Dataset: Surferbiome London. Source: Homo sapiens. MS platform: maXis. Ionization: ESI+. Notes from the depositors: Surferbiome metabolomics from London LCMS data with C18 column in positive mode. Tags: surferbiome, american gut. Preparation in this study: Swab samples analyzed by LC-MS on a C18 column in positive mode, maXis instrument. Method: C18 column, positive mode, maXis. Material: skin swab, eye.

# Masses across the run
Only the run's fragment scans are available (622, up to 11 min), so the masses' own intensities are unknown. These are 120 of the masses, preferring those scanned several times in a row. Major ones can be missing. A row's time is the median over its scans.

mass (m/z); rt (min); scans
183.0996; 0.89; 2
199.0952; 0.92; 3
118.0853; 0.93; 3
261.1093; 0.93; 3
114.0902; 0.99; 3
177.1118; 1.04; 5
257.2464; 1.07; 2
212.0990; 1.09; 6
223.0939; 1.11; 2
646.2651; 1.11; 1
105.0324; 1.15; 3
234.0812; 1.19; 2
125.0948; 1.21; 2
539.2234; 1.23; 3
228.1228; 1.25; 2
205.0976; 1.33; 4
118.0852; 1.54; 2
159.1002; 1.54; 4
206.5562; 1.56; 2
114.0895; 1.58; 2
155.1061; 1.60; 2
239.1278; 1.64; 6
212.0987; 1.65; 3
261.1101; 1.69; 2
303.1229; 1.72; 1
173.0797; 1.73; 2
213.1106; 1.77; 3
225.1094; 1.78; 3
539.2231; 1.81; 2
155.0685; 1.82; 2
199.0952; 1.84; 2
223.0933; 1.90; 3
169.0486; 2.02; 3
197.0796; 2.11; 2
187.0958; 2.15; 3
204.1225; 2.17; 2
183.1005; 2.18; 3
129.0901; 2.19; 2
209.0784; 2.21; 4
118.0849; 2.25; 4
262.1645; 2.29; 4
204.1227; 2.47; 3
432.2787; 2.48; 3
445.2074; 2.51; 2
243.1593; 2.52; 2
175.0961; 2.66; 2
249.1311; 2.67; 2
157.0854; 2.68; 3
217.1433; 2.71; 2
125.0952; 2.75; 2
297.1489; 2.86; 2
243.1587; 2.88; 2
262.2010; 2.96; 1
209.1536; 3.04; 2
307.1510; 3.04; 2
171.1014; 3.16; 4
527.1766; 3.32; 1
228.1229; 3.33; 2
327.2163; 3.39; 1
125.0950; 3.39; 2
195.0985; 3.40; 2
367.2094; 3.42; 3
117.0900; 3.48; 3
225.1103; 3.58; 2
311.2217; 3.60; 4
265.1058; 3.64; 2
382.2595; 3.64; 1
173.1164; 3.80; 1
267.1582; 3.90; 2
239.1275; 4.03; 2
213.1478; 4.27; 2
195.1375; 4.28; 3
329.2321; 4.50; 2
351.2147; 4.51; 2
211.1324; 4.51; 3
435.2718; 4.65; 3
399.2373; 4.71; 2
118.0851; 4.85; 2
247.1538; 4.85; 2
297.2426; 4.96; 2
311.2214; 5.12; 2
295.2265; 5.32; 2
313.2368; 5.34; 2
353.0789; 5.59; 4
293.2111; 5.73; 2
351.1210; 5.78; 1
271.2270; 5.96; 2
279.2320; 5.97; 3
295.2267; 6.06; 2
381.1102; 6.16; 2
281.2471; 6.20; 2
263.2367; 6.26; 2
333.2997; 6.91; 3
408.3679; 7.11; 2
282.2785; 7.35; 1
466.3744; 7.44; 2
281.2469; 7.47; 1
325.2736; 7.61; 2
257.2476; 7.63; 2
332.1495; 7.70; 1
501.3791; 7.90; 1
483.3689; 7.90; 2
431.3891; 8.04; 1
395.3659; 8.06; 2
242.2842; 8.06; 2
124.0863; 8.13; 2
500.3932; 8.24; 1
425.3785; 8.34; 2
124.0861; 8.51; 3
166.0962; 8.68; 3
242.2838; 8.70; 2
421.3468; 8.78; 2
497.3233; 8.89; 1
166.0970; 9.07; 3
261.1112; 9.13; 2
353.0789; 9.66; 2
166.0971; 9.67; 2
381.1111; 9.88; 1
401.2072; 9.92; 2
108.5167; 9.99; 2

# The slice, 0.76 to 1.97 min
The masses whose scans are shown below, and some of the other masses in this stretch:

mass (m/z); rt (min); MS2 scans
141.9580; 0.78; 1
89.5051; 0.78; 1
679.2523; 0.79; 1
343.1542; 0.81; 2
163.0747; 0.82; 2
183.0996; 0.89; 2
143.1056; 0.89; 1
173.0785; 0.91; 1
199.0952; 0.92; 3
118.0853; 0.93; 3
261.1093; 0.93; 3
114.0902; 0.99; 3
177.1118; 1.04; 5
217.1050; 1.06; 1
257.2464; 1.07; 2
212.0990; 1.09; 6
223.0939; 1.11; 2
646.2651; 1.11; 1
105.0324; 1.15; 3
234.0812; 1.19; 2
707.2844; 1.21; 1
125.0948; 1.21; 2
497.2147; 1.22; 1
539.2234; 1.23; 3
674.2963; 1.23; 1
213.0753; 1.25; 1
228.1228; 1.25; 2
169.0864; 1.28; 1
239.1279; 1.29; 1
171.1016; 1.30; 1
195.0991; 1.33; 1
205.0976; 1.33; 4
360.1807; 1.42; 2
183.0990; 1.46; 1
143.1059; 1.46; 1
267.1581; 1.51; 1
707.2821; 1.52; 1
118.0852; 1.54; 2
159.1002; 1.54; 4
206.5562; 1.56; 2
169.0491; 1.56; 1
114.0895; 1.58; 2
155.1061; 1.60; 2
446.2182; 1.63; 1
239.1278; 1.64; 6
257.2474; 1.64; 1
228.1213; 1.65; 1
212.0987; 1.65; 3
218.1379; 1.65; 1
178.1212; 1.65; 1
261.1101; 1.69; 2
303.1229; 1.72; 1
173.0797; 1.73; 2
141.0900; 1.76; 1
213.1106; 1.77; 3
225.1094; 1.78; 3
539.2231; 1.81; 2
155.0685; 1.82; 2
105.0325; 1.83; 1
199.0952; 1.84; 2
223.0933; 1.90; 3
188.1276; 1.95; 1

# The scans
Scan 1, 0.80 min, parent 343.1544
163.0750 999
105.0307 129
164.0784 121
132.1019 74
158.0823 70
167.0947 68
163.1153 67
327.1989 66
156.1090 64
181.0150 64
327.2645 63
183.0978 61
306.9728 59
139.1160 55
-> [M+H]+ of C20H22O5; probably Di(propylene glycol) dibenzoate, CC(COCC(C)OC(=O)c1ccccc1)OC(=O)c1ccccc1 or a near isomer.
Chance of each structure for C20H22O5 [M+H]+: Di(propylene glycol) dibenzoate, CC(COCC(C)OC(=O)c1ccccc1)OC(=O)c1ccccc1, p=0.43 | 2-(2-benzoyloxypropoxy)propyl benzoate, CC(COC(=O)c1ccccc1)OCC(C)OC(=O)c1ccccc1, p=0.03 | something else, p=0.54
Assigned peaks: 163.0750: C10H11O2+

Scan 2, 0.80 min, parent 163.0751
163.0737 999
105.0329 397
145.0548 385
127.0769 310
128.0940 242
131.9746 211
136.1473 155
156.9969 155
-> Ion formula probably C10H11O2+. May be an in-source fragment.

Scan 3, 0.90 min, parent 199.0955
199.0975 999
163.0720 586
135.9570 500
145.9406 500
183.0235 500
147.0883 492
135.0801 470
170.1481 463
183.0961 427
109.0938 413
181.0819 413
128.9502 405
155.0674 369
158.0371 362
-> No confident formula. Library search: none.

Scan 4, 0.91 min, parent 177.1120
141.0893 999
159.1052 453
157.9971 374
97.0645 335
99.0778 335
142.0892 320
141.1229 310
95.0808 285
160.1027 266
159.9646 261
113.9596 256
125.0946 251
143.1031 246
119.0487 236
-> Ion formula probably C8H17O4+. Some main peaks are unassigned, so the spectrum may be mixed.

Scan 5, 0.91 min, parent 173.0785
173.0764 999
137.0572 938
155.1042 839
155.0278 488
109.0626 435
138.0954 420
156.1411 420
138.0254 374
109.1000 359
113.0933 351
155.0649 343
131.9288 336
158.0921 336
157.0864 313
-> Losses from the precursor: 2 H2O to 137.0572, CH2O2 + H2O to 109.0626. No confident formula. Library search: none.

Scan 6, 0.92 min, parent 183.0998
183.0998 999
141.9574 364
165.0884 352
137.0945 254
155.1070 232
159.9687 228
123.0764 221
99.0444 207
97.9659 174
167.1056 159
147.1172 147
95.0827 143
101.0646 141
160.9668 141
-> Losses from the precursor: H2O to 165.0884, CH2O2 to 137.0945. No confident formula. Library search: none.

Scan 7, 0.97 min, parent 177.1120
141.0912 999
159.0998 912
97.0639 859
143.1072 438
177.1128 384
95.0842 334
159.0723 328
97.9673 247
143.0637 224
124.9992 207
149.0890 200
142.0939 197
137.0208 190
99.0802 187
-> The ion is C8H17O4+.

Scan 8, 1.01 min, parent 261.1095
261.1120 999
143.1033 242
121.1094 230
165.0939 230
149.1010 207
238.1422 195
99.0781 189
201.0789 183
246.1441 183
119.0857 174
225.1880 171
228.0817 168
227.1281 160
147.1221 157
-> Fragments with one fitting formula: 119.0857 C9H11+. No confident formula. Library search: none.

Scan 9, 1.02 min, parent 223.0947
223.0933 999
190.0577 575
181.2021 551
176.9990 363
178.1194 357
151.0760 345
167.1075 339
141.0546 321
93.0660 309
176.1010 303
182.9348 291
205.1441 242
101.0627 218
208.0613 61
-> Ion formula probably C10H16NaO4+. This ion alone may not settle the call.

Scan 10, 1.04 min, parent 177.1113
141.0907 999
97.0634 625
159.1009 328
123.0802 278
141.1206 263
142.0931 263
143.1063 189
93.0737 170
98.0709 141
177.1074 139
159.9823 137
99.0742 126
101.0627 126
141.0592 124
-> The ion is C8H17O4+. This scan alone may not settle the call.

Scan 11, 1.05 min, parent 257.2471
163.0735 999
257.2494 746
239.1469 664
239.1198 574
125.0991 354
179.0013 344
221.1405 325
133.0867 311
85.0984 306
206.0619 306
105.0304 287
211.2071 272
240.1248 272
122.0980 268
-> No confident formula. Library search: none.

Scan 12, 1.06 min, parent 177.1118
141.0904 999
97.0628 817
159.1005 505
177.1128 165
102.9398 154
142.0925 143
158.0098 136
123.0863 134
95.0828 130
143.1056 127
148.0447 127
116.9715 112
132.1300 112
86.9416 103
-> The ion is C8H17O4+. This scan alone may not settle the call. Some main peaks are unassigned, so the spectrum may be mixed.

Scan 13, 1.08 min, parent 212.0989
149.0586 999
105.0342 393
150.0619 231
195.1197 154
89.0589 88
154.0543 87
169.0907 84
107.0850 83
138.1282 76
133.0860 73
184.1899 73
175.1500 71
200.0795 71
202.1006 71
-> Fragments with one fitting formula: 133.0860 C6H13O3+, 89.0589 C4H9O2+. No confident formula. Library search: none.

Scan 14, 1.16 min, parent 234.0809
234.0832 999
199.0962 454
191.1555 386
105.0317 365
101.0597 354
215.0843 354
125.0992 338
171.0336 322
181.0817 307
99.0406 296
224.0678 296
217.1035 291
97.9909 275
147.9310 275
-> Fragments with one fitting formula: 101.0597 C5H9O2+. No confident formula. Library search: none.

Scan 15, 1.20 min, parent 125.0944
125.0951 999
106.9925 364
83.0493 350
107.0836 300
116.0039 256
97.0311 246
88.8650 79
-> Losses from the precursor: H2O to 107.0836. Fragments with one fitting formula: 83.0493 C5H7O+. No confident formula. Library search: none.

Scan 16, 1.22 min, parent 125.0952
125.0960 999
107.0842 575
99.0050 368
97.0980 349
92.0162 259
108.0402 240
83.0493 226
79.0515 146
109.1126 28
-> Losses from the precursor: H2O to 107.0842. Fragments with one fitting formula: 83.0493 C5H7O+. No confident formula. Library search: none.

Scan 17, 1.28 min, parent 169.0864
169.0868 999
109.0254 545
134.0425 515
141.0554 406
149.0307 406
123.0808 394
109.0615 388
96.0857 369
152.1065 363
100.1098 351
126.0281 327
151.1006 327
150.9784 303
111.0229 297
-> Losses from the precursor: C2H4 to 141.0554, CH2O2 to 123.0808. Fragments with one fitting formula: 123.0808 C8H11O+. No confident formula. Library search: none.

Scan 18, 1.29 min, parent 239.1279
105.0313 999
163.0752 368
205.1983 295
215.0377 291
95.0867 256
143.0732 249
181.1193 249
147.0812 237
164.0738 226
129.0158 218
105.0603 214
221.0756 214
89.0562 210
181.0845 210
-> Ion formula probably C13H19O4+. This scan alone may not settle the call. Some main peaks are unassigned, so the spectrum may be mixed.

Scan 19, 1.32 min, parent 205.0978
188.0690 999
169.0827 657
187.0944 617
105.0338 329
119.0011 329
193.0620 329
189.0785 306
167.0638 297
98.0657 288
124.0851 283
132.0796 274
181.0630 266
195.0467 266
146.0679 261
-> The ion is C11H13N2O2+. Some main peaks are unassigned, so the spectrum may be mixed.

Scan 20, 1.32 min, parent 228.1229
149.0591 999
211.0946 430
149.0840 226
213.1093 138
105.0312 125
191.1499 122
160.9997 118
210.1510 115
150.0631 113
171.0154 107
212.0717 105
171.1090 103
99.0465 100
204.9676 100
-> The ion is C11H18NO4+.
Assigned peaks: 149.0591: C9H9O2+ | 211.0946: C11H15O4+ loss of NH3

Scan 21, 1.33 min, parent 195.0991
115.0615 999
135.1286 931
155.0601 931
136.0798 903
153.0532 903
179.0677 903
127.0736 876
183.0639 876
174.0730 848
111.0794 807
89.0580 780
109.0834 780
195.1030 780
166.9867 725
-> The ion is C9H16NaO3+. This ion alone may not settle the call.

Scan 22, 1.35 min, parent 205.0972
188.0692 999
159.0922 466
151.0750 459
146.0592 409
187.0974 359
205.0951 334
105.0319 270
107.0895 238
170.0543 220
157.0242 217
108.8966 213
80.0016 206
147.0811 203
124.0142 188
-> Ion C11H13N2O2+, likely [M+H]+ of C11H12N2O2; structure open.

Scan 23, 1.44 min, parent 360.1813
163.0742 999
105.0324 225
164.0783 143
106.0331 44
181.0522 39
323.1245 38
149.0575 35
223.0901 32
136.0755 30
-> The ion is C20H26NO5+. This scan alone may not settle the call.
Assigned peaks: 105.0324: C7H5O+ | 163.0742: C10H11O2+

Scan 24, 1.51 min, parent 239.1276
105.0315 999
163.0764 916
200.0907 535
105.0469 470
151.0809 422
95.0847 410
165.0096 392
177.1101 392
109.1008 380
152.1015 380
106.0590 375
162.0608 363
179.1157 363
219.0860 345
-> The ion is C13H19O4+. This scan alone may not settle the call. Some main peaks are unassigned, so the spectrum may be mixed.

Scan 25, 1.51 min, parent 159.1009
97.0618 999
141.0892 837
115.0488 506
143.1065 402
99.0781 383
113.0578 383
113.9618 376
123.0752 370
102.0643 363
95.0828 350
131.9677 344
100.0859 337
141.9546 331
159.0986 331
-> Ion formula probably C8H15O3+. This scan alone may not settle the call. Some main peaks are unassigned, so the spectrum may be mixed.

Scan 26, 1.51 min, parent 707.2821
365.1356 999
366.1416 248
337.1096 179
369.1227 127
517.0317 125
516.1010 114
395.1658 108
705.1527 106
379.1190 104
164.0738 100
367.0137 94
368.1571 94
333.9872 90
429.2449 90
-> Ion formula probably C40H44NaO10+. This ion alone may not settle the call.
Assigned peaks: 369.1227: C26H18NaO+ | 395.1658: C18H28NaO8+

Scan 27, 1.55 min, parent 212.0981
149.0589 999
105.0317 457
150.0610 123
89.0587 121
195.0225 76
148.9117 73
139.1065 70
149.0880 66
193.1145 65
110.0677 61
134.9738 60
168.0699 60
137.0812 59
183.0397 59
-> Fragments with one fitting formula: 89.0587 C4H9O2+. No confident formula. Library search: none.

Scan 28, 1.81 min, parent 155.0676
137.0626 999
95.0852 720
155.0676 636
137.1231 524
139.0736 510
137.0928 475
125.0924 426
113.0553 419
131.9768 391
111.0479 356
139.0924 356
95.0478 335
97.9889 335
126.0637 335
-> Losses from the precursor: C2H2O to 113.0553. No confident formula. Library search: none.

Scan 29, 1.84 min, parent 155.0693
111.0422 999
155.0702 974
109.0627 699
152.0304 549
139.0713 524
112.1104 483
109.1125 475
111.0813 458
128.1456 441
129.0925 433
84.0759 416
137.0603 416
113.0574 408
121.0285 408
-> Ion formula probably C8H11O3+. This scan alone may not settle the call. Some main peaks are unassigned, so the spectrum may be mixed.

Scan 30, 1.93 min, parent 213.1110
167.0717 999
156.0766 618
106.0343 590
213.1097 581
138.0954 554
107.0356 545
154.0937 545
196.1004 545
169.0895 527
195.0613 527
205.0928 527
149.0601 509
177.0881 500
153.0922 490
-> Losses from the precursor: 2 H2O to 177.0881. No confident formula. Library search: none.

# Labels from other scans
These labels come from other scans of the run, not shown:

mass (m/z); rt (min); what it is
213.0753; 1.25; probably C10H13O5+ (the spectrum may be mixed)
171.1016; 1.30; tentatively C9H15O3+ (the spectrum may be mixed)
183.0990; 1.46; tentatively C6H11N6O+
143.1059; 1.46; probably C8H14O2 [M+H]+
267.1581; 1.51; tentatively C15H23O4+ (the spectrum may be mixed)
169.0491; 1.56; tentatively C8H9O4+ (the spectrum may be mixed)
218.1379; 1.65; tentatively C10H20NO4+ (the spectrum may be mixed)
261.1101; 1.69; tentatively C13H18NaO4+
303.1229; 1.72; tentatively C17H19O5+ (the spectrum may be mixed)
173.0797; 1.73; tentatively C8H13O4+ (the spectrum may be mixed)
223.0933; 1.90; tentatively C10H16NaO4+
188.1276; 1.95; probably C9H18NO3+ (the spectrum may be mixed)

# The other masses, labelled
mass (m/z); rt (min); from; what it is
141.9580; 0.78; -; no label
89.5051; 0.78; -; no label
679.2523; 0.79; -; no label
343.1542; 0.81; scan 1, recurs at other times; likely Di(propylene glycol) dibenzoate or an isomer, C20H22O5 [M+H]+, usually a lab contaminant (perhaps background, or a peak's tail)
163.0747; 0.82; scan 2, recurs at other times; tentatively C10H11O2+ (perhaps background, or a peak's tail)
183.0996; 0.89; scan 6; no label
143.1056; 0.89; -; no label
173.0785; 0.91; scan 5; no label
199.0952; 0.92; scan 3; no label
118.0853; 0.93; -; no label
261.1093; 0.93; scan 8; no label
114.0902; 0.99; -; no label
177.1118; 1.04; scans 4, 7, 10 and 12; tentatively C8H17O4+ (the spectrum may be mixed)
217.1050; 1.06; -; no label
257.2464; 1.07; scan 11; no label
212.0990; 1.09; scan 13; no label
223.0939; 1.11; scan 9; tentatively C10H16NaO4+
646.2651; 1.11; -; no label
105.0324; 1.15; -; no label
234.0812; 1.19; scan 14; no label
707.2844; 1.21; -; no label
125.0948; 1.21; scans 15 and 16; no label
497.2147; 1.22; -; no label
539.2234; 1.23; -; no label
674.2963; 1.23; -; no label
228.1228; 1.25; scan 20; C11H18NO4+
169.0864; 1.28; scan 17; no label
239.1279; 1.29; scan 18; tentatively C13H19O4+ (the spectrum may be mixed)
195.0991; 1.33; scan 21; probably C9H16NaO3+
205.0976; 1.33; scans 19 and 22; probably C11H12N2O2 [M+H]+
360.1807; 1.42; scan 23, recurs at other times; probably C20H26NO5+ (perhaps background, or a peak's tail)
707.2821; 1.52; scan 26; tentatively C40H44NaO10+
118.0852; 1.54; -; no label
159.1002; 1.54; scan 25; tentatively C8H15O3+ (the spectrum may be mixed)
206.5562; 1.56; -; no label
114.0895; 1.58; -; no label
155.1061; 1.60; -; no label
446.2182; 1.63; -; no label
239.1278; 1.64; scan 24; probably C13H19O4+ (the spectrum may be mixed)
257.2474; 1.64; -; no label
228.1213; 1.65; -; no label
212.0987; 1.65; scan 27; no label
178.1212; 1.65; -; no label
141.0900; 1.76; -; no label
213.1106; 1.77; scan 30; no label
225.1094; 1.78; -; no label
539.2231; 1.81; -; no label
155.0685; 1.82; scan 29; tentatively C8H11O3+ (the spectrum may be mixed)
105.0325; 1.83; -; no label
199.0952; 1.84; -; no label